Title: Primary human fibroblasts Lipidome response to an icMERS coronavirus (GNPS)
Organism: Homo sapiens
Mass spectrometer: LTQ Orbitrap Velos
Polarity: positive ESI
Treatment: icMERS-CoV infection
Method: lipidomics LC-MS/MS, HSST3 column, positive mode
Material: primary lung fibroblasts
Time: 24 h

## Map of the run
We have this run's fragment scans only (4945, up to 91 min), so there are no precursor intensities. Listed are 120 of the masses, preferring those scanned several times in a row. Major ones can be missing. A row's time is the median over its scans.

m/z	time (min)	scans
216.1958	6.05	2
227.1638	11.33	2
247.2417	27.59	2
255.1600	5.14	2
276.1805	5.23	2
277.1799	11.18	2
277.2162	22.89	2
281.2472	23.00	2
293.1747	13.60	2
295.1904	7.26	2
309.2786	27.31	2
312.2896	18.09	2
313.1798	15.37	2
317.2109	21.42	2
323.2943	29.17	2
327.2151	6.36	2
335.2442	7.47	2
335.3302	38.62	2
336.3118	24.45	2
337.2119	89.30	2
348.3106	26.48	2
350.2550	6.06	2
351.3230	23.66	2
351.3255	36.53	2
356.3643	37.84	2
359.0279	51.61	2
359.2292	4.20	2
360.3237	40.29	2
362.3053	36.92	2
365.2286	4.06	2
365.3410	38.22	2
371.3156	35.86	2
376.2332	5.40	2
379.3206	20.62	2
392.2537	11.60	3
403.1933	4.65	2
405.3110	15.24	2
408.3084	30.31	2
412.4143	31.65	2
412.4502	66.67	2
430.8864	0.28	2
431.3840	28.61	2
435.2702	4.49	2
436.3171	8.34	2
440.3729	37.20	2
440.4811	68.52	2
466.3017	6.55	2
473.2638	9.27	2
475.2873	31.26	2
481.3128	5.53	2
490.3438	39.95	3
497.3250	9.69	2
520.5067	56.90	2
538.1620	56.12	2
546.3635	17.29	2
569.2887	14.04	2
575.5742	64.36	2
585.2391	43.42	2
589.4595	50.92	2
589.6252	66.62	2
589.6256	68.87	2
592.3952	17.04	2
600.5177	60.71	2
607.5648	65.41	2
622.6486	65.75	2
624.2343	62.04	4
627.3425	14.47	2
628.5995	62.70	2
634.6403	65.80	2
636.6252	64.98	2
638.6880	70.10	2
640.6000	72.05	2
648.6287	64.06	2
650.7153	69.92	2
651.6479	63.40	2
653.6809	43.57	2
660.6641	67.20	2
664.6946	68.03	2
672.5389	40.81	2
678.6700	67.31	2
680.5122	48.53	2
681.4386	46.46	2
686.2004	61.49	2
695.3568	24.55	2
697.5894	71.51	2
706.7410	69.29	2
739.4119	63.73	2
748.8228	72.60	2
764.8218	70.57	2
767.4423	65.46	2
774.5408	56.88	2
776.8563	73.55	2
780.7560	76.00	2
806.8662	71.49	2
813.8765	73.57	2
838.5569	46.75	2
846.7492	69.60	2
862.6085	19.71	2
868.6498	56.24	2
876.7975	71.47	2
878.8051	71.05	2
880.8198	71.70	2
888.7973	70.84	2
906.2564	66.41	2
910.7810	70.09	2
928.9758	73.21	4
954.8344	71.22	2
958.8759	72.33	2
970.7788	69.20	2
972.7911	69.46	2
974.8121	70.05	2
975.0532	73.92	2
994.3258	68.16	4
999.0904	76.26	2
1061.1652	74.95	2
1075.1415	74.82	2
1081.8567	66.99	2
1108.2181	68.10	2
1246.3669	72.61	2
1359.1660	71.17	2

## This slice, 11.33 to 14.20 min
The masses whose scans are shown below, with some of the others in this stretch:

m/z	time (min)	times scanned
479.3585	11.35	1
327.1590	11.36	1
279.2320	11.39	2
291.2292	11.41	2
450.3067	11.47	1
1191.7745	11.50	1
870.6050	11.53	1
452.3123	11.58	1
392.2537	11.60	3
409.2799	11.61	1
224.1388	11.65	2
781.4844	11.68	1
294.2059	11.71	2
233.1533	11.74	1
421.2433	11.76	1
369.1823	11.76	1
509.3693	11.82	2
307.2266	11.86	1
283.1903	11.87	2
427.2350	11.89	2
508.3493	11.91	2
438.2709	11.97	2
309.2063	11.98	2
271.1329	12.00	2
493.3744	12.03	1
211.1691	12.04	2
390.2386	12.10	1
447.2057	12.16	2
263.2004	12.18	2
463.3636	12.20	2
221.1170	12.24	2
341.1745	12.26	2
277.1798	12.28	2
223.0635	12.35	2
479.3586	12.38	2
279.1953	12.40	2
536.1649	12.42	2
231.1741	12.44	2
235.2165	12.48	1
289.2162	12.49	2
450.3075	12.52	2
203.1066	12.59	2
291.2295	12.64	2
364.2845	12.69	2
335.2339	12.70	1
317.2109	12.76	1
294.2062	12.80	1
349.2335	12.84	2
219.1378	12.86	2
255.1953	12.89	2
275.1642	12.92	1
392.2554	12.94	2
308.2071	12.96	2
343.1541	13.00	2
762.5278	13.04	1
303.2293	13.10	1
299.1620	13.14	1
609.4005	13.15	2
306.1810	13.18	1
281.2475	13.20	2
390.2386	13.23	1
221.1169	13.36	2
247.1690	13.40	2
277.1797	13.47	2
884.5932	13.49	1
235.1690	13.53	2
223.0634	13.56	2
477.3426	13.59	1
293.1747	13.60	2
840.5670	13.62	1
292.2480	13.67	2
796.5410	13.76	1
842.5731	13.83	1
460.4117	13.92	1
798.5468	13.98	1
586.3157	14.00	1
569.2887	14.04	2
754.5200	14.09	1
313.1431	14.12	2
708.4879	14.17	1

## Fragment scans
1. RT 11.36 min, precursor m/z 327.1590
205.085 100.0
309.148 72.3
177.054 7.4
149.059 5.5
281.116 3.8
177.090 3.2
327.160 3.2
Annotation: Likely formula C20H22O4 ([M+H]+, ion C20H23O4+). (p = 1.00). Likely class: Organooxygen compounds.
Possible structures for C20H22O4 [M+H]+ (probability): 0.21 CCOc1ccc(C(=O)CCC(=O)c2ccc(OCC)cc2)cc1 (in silico) | 0.79 other
Assigned peaks: 149.059: C9H9O2+ (loss of C11H14O2) | 177.054: C10H9O3+ (loss of C10H14O) | 205.085: C12H13O3+ (loss of C8H10O) | 309.148: C20H21O3+ (loss of H2O) | 327.160: precursor

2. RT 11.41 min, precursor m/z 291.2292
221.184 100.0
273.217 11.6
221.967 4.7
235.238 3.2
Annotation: Formula candidates: C14H31N2O4+ 0.30.

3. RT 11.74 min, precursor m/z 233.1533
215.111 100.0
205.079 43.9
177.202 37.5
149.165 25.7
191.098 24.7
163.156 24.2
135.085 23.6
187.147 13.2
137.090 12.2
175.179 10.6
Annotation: Mass differences fit CH2O2 to 187.147.

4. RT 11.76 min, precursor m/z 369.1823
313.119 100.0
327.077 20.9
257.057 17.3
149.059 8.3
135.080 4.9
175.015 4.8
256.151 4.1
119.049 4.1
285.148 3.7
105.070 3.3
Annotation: Best ion formula, uncertain: C21H25N2O4+. A better scan would help confirm this. (p = 0.71).
Assigned peaks: 119.049: C8H7O+ | 135.080: C9H11O+ | 149.059: C9H9O2+ | 257.057: C13H9N2O4+ (loss of C8H16) | 313.119: C17H17N2O4+ (loss of C4H8)

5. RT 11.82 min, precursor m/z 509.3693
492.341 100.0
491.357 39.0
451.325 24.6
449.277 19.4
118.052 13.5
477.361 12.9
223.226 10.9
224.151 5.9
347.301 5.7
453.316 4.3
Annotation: Mass differences fit NH3 to 492.341, H2O to 491.357. Formula candidates: C27H49N4O5+ 0.60. The first would be C27H48N4O5 as [M+H]+. Assuming C27H49N4O5+: peaks explained: 492.341 C27H46N3O5+, 491.357 C27H47N4O4+, 451.325 C24H43N4O4+, 347.301 C17H39N4O3+.

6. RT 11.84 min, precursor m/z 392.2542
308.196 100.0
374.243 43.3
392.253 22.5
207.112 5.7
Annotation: Likely formula C21H33N3O4 ([M+H]+, ion C21H34N3O4+). (p = 0.99). Likely class: Benzene and substituted derivatives.
Possible structures for C21H33N3O4 [M+H]+ (probability): 0.04 CC(C)(C)C(=O)Nc1cc(NC(=O)C(C)(C)C)c(O)c(NC(=O)C(C)(C)C)c1 (in silico) | 0.04 CC(C)CC(=O)Nc1cc(NC(=O)CC(C)C)c(O)c(NC(=O)CC(C)C)c1 (in silico) | 0.03 CCCCC(=O)Nc1cc(NC(=O)CCCC)c(O)c(NC(=O)CCCC)c1 (in silico) | 0.89 other
Assigned peaks: 207.112: C11H15N2O2+ (loss of C10H19NO2) | 308.196: C16H26N3O3+ (loss of C5H8O) | 374.243: C21H32N3O3+ (loss of H2O) | 392.253: precursor

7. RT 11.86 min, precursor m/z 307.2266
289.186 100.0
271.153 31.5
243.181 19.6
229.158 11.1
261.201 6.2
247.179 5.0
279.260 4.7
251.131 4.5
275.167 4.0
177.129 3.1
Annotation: Best ion formula, uncertain: C19H31O3+. A better scan would help confirm this. Some main peaks are unassigned, so the spectrum may be mixed.

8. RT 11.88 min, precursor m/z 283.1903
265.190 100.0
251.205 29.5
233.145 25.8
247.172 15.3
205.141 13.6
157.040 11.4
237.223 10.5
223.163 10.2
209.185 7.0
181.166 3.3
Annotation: Best ion formula, uncertain: C16H27O4+. A better scan would help confirm this. Some main peaks are unassigned, so the spectrum may be mixed.

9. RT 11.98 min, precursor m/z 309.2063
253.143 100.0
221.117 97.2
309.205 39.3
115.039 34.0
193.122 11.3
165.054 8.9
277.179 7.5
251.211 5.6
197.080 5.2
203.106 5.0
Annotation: Likely formula C18H28O4 ([M+H]+, ion C18H29O4+). (p = 0.95).
Assigned peaks: 115.039: C5H7O3+ (loss of C13H22O) | 165.054: C9H9O3+ (loss of C9H20O) | 193.122: C12H17O2+ (loss of C6H12O2) | 197.080: C10H13O4+ (loss of C8H16) | 221.117: C13H17O3+ (loss of C5H12O) | 253.143: C14H21O4+ (loss of C4H8) | 277.179: C17H25O3+ (loss of CH4O) | 309.205: precursor

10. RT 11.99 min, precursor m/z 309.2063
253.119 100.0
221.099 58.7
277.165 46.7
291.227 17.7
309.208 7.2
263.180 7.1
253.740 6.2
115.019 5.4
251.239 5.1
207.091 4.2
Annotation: Ion formula C18H29O4+; adduct and structure open. A better scan would help confirm this. Some main peaks are unassigned, so the spectrum may be mixed.

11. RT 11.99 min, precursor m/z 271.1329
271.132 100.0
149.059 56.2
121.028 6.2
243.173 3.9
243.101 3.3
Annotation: Tentatively bis(4-ethoxyphenyl)methanone, CCOc1ccc(C(=O)c2ccc(OCC)cc2)cc1 or a related isomer (C17H18O3, [M+H]+). (p = 0.52). Likely class: Benzene and substituted derivatives.
Possible structures for C17H18O3 [M+H]+ (probability): 0.44 bis(4-ethoxyphenyl)methanone, CCOc1ccc(C(=O)c2ccc(OCC)cc2)cc1 | 0.03 bis(3-ethyl-4-hydroxyphenyl)methanone, CCc1cc(C(=O)c2ccc(O)c(CC)c2)ccc1O | 0.53 other
Assigned peaks: 121.028: C7H5O2+ (loss of C10H14O) | 149.059: C9H9O2+ (loss of C8H10O) | 243.101: C15H15O3+ (loss of C2H4) | 271.132: precursor

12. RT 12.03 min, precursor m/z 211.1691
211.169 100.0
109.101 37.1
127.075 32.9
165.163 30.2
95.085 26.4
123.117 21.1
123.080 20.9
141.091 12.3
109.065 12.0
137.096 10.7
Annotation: Likely formula C13H22O2 ([M+H]+, ion C13H23O2+). (p = 0.98).
Possible structures for C13H22O2 [M+H]+ (probability): 0.17 2-heptyl-3,4-dimethyl-2H-furan-5-one, CCCCCCCC1OC(=O)C(C)=C1C | 0.04 5-methyl-3-(5-methylheptyl)furan-2(5H)-one, CCC(C)CCCCC1=CC(C)OC1=O | 0.03 3-nonylideneoxolan-2-one, CCCCCCCCC=C1CCOC1=O | 0.76 other
Assigned peaks: 95.085: C7H11+ (loss of C6H12O2) | 109.065: C7H9O+ (loss of C6H14O) | 109.101: C8H13+ (loss of C5H10O2) | 123.080: C8H11O+ (loss of C5H12O) | 123.117: C9H15+ (loss of C4H8O2) | 127.075: C7H11O2+ (loss of C6H12) | 137.096: C9H13O+ (loss of C4H10O) | 141.091: C8H13O2+ (loss of C5H10) | 165.163: C12H21+ (loss of CH2O2) | 211.169: precursor

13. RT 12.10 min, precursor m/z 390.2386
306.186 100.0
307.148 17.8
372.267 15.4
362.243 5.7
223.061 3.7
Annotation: Ion formula C21H32N3O4+; adduct and structure open. A better scan would help confirm this.

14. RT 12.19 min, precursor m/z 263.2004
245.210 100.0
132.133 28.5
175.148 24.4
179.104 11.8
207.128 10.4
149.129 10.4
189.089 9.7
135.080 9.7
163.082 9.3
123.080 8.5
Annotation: Best ion formula, uncertain: C17H27O2+. A better scan would help confirm this. Some main peaks are unassigned, so the spectrum may be mixed.

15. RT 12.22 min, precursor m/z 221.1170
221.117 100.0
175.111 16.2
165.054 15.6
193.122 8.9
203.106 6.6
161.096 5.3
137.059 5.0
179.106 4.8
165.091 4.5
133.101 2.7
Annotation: Ion formula C13H17O3+; adduct and structure open. (p = 1.00).
Assigned peaks: 133.101: C10H13+ (loss of C3H4O3) | 137.059: C8H9O2+ (loss of C5H8O) | 161.096: C11H13O+ (loss of C2H4O2) | 165.054: C9H9O3+ (loss of C4H8) | 165.091: C10H13O2+ (loss of C3H4O) | 175.111: C12H15O+ (loss of CH2O2) | 179.106: C11H15O2+ (loss of C2H2O) | 193.122: C12H17O2+ (loss of CO) | 203.106: C13H15O2+ (loss of H2O) | 221.117: precursor

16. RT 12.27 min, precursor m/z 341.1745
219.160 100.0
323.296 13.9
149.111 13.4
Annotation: Ion formula C21H25O4+; adduct and structure open. A better scan would help confirm this.

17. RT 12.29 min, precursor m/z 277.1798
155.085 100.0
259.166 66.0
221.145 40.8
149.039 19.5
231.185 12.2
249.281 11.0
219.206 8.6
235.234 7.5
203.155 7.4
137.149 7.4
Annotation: Ion formula C17H25O3+; adduct and structure open. A better scan would help confirm this. Some main peaks are unassigned, so the spectrum may be mixed.

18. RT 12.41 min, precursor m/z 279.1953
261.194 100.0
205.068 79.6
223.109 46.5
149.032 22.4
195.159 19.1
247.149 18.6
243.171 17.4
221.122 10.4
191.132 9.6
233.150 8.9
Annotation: Ion formula C17H27O3+; adduct and structure open. A better scan would help confirm this. Some main peaks are unassigned, so the spectrum may be mixed.

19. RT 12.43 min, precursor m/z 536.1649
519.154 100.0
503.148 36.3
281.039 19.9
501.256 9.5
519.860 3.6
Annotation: Reads as siloxane background ion. A better scan would help confirm this. (p = 0.93)

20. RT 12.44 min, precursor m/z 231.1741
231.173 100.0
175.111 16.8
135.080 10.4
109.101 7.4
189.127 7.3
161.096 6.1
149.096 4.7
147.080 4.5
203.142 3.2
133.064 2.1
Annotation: Ion formula C16H23O+; adduct and structure open. (p = 0.99).
Assigned peaks: 109.101: C8H13+ (loss of C8H10O) | 133.064: C9H9O+ (loss of C7H14) | 135.080: C9H11O+ (loss of C7H12) | 147.080: C10H11O+ (loss of C6H12) | 149.096: C10H13O+ (loss of C6H10) | 161.096: C11H13O+ (loss of C5H10) | 175.111: C12H15O+ (loss of C4H8) | 189.127: C13H17O+ (loss of C3H6) | 203.142: C14H19O+ (loss of C2H4) | 231.173: precursor

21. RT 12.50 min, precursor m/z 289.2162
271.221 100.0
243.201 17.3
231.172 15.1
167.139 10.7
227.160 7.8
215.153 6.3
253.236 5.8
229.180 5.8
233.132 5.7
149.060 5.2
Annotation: Ion formula C19H29O2+; adduct and structure open. A better scan would help confirm this. Some main peaks are unassigned, so the spectrum may be mixed.

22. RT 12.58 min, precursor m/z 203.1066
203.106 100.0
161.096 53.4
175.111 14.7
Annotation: Ion formula C13H15O2+; adduct and structure open. (p = 1.00).
Assigned peaks: 161.096: C11H13O+ (loss of C2H2O) | 175.111: C12H15O+ (loss of CO) | 203.106: precursor

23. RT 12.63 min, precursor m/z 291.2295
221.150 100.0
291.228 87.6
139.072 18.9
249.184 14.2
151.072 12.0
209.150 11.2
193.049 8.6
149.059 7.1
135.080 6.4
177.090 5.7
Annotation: Best ion formula, uncertain: C17H32NaO2+. Another ion of the same compound would help confirm this. (p = 0.75).
Assigned peaks: 139.072: C6H12NaO2+ (loss of C11H20) | 151.072: C7H12NaO2+ (loss of C10H20) | 209.150: C11H22NaO2+ (loss of C6H10) | 221.150: C12H22NaO2+ (loss of C5H10) | 249.184: C14H26NaO2+ (loss of C3H6) | 291.228: precursor

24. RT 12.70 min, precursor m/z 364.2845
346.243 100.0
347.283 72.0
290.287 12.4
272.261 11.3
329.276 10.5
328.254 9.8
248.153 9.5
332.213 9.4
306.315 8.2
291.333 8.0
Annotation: Best ion formula, uncertain: C22H38NO3+. A better scan would help confirm this.

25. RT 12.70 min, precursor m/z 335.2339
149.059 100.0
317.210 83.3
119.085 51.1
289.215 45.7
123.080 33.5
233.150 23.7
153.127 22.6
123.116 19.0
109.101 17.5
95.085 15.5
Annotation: Small ions: 123.116 C9H15+, 119.085 C9H11+, 109.101 C8H13+, 95.085 C7H11+.

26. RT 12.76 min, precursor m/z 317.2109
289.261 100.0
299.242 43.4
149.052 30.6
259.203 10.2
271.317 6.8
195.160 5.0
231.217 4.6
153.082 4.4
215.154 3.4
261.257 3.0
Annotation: Ion formula C20H29O3+; adduct and structure open. A better scan would help confirm this. Some main peaks are unassigned, so the spectrum may be mixed.

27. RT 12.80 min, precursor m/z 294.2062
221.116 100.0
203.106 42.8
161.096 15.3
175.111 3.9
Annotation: Ion formula C17H28NO3+; adduct and structure open. (p = 1.00). Likely class: Benzene and substituted derivatives.
Assigned peaks: 161.096: C11H13O+ (loss of C6H15NO2) | 221.116: C13H17O3+ (loss of C4H11N)

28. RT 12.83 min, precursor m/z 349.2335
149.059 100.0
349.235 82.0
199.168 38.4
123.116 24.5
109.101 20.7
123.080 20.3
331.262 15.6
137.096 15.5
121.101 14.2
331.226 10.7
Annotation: Formula candidates: C21H33O4+ 0.63. Assuming C21H33O4+: assigned ions: 331.226 C21H31O3+, 199.168 C12H23O2+, 149.059 C9H9O2+, 137.096 C9H13O+, 123.116 C9H15+, 123.080 C8H11O+, 121.101 C9H13+, 109.101 C8H13+.

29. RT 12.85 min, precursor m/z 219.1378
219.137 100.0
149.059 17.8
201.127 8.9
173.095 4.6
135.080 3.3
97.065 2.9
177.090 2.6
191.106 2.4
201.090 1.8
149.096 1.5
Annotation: Ion formula C14H19O2+; adduct and structure open. (p = 1.00).
Assigned peaks: 97.065: C6H9O+ (loss of C8H10O) | 135.080: C9H11O+ (loss of C5H8O) | 149.059: C9H9O2+ (loss of C5H10) | 149.096: C10H13O+ (loss of C4H6O) | 173.095: C12H13O+ (loss of C2H6O) | 177.090: C11H13O2+ (loss of C3H6) | 191.106: C12H15O2+ (loss of C2H4) | 201.127: C14H17O+ (loss of H2O) | 219.137: precursor

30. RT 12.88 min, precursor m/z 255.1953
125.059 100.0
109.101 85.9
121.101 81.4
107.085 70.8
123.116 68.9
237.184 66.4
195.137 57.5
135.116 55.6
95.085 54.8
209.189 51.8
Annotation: Likely formula C15H26O3 ([M+H]+, ion C15H27O3+). (p = 0.88).
Assigned peaks: 95.085: C7H11+ (loss of C8H16O3) | 107.085: C8H11+ (loss of C7H16O3) | 109.101: C8H13+ (loss of C7H14O3) | 121.101: C9H13+ (loss of C6H14O3) | 123.116: C9H15+ (loss of C6H12O3) | 125.059: C7H9O2+ (loss of C8H18O) | 135.116: C10H15+ (loss of C5H12O3) | 195.137: C12H19O2+ (loss of C3H8O) | 209.189: C14H25O+ (loss of CH2O2) | 237.184: C15H25O2+ (loss of H2O)

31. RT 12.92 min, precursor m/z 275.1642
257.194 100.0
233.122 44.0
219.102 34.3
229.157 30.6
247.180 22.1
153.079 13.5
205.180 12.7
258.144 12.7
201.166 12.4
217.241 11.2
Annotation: Mass differences fit C4H8 to 219.102.

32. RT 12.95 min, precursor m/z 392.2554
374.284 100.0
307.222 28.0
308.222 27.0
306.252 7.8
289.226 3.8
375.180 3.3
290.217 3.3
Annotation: Best ion formula, uncertain: C21H34N3O4+. A better scan would help confirm this. Some main peaks are unassigned, so the spectrum may be mixed.

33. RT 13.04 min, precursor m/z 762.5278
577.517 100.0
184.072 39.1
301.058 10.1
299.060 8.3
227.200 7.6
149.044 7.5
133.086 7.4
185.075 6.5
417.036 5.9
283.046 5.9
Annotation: Lipid: PS 34:1 (C40H76NO10P, [M+H]+).
Assigned peaks: 149.044: C5H9O5+ | 227.200: C14H27O2+ | 577.517: C37H69O4+ (loss of C3H8NO6P)

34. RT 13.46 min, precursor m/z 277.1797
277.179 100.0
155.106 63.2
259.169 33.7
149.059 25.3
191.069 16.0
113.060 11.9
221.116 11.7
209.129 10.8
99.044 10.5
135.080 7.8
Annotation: Likely formula C17H24O3 ([M+H]+, ion C17H25O3+). (p = 0.88).
Assigned peaks: 99.044: C5H7O2+ (loss of C12H18O) | 113.060: C6H9O2+ (loss of C11H16O) | 135.080: C9H11O+ (loss of C8H14O2) | 149.059: C9H9O2+ (loss of C8H16O) | 155.106: C9H15O2+ (loss of C8H10O) | 191.069: C11H11O3+ (loss of C6H14) | 221.116: C13H17O3+ (loss of C4H8) | 259.169: C17H23O2+ (loss of H2O) | 277.179: precursor

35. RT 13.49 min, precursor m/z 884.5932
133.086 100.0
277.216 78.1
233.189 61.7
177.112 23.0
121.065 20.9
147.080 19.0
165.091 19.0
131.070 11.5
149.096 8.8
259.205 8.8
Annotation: Likely formula C44H82O16 ([M+NH4]+, ion C44H86NO16+). (p = 0.72).
Possible structures for C44H82O16 [M+NH4]+ (probability): 0.24 CC(C)(C)CC(C)(C)c1ccc(OCCOCCOCCOCCOCCOCCOCCOCCOCCOCCOCCOCCOCCOCCOCCO)cc1 | 0.12 CCCCCCCCc1ccc(OCCOCCOCCOCCOCCOCCOCCOCCOCCOCCOCCOCCOCCOCCOCCO)cc1 | 0.64 other
Assigned peaks: 121.065: C8H9O+ | 131.070: C6H11O3+ | 133.086: C6H13O3+ | 147.080: C10H11O+ | 149.096: C10H13O+ | 165.091: C10H13O2+ | 177.112: C8H17O4+ | 233.189: C16H25O+ | 259.205: C18H27O+ | 277.216: C18H29O2+

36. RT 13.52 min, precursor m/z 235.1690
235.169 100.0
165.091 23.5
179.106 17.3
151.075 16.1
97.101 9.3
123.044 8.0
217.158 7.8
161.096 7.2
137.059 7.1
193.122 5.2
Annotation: Ion formula C15H23O2+; adduct and structure open. (p = 1.00).
Assigned peaks: 97.101: C7H13+ (loss of C8H10O2) | 123.044: C7H7O2+ (loss of C8H16) | 137.059: C8H9O2+ (loss of C7H14) | 151.075: C9H11O2+ (loss of C6H12) | 161.096: C11H13O+ (loss of C4H10O) | 165.091: C10H13O2+ (loss of C5H10) | 179.106: C11H15O2+ (loss of C4H8) | 193.122: C12H17O2+ (loss of C3H6) | 217.158: C15H21O+ (loss of H2O) | 235.169: precursor

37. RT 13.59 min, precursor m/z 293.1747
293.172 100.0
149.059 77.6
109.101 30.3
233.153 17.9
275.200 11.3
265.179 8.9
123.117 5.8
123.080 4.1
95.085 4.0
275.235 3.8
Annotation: Ion formula C17H25O4+; adduct and structure open. (p = 1.00).
Assigned peaks: 95.085: C7H11+ (loss of C10H14O4) | 109.101: C8H13+ (loss of C9H12O4) | 123.080: C8H11O+ (loss of C9H14O3) | 123.117: C9H15+ (loss of C8H10O4) | 149.059: C9H9O2+ (loss of C8H16O2) | 233.153: C15H21O2+ (loss of C2H4O2) | 265.179: C16H25O3+ (loss of CO) | 293.172: precursor

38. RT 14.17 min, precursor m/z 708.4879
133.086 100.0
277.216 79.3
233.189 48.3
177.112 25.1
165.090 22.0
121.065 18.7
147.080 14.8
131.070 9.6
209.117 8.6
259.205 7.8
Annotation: Likely formula C36H66O12 ([M+NH4]+, ion C36H70NO12+). (p = 0.90).
Possible structures for C36H66O12 [M+NH4]+ (probability): 0.27 Octoxynol-11, CC(C)(C)CC(C)(C)c1ccc(OCCOCCOCCOCCOCCOCCOCCOCCOCCOCCOCCO)cc1 | 0.20 CCCCCCCCc1ccc(OCCOCCOCCOCCOCCOCCOCCOCCOCCOCCOCCO)cc1 | 0.53 other
Assigned peaks: 121.065: C8H9O+ | 131.070: C6H11O3+ | 133.086: C6H13O3+ | 147.080: C10H11O+ | 165.090: C10H13O2+ | 177.112: C8H17O4+ | 209.117: C12H17O3+ | 233.189: C16H25O+ | 259.205: C18H27O+ | 277.216: C18H29O2+

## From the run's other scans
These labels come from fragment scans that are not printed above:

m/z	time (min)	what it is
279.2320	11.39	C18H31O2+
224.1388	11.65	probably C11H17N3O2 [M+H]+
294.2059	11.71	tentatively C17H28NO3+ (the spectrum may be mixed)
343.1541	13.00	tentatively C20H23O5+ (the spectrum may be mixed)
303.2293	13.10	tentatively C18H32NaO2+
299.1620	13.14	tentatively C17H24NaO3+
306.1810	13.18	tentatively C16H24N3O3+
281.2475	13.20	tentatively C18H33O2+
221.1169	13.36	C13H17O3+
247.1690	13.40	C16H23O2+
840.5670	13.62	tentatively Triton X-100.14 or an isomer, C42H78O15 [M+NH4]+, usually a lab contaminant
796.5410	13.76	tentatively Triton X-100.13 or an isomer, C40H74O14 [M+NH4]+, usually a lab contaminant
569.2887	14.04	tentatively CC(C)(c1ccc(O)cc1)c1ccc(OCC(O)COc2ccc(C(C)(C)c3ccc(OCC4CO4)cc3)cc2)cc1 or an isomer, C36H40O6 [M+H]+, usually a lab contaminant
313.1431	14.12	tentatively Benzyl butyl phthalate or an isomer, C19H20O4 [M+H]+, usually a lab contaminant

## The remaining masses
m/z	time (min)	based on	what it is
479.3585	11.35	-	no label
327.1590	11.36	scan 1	probably C20H22O4 [M+H]+
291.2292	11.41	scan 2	no label
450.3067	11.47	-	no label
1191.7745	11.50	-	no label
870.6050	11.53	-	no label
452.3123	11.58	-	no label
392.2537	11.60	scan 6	probably C21H33N3O4 [M+H]+
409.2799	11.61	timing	probably [M+NH4]+ of the molecule that gives 392.2537 (C21H33N3O4)
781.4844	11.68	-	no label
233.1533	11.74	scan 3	no label
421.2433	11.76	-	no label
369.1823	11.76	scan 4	tentatively C21H25N2O4+
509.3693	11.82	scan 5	no label
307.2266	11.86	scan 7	tentatively C19H31O3+ (the spectrum may be mixed)
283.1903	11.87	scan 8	tentatively C16H27O4+ (the spectrum may be mixed)
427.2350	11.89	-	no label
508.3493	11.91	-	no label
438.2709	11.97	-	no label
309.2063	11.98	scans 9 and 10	probably C18H28O4 [M+H]+
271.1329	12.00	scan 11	tentatively bis(4-ethoxyphenyl)methanone or an isomer, C17H18O3 [M+H]+
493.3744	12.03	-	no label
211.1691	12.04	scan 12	probably C13H22O2 [M+H]+
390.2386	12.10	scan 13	probably C21H32N3O4+
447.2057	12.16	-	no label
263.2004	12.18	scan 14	tentatively C17H27O2+ (the spectrum may be mixed)
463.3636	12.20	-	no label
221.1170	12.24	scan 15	C13H17O3+
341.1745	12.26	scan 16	probably C21H25O4+
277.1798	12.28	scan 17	probably C17H25O3+ (the spectrum may be mixed)
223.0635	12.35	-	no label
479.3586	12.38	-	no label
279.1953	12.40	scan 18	probably C17H27O3+ (the spectrum may be mixed)
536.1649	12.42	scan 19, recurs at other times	probably a siloxane background ion (perhaps background, or a peak's tail)
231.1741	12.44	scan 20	C16H23O+
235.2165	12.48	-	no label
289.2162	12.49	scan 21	probably C19H29O2+ (the spectrum may be mixed)
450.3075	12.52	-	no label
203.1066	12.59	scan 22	C13H15O2+
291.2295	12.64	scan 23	tentatively C17H32NaO2+
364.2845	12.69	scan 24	tentatively C22H38NO3+
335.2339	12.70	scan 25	no label
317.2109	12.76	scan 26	probably C20H29O3+ (the spectrum may be mixed)
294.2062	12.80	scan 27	C17H28NO3+
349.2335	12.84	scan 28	no label
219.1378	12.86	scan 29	C14H19O2+
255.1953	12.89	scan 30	probably C15H26O3 [M+H]+
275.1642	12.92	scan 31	no label
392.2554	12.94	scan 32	tentatively C21H34N3O4+ (the spectrum may be mixed)
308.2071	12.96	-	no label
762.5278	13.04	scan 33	PS 34:1, C40H76NO10P [M+H]+
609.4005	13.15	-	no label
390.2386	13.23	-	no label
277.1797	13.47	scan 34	probably C17H24O3 [M+H]+
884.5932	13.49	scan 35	probably C44H82O16 [M+NH4]+
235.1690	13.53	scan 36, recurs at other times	C15H23O2+ (perhaps background, or a peak's tail)
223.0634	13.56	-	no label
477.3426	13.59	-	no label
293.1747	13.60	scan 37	C17H25O4+
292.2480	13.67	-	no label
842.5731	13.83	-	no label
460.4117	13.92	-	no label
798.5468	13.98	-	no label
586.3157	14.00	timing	probably [M+NH4]+ of the molecule that gives 569.2887 (C36H40O6), usually a lab contaminant
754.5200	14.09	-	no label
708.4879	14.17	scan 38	probably C36H66O12 [M+NH4]+

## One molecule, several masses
- At 11.60 min, 2 masses probably come from one molecule, C21H33N3O4: 392.2537 [M+H]+ and 409.2799 [M+NH4]+.
- At 14.04 min, 2 masses probably come from one molecule, tentatively CC(C)(c1ccc(O)cc1)c1ccc(OCC(O)COc2ccc(C(C)(C)c3ccc(OCC4CO4)cc3)cc2)cc1 or an isomer (C36H40O6), usually a lab contaminant: 569.2887 [M+H]+ and 586.3157 [M+NH4]+.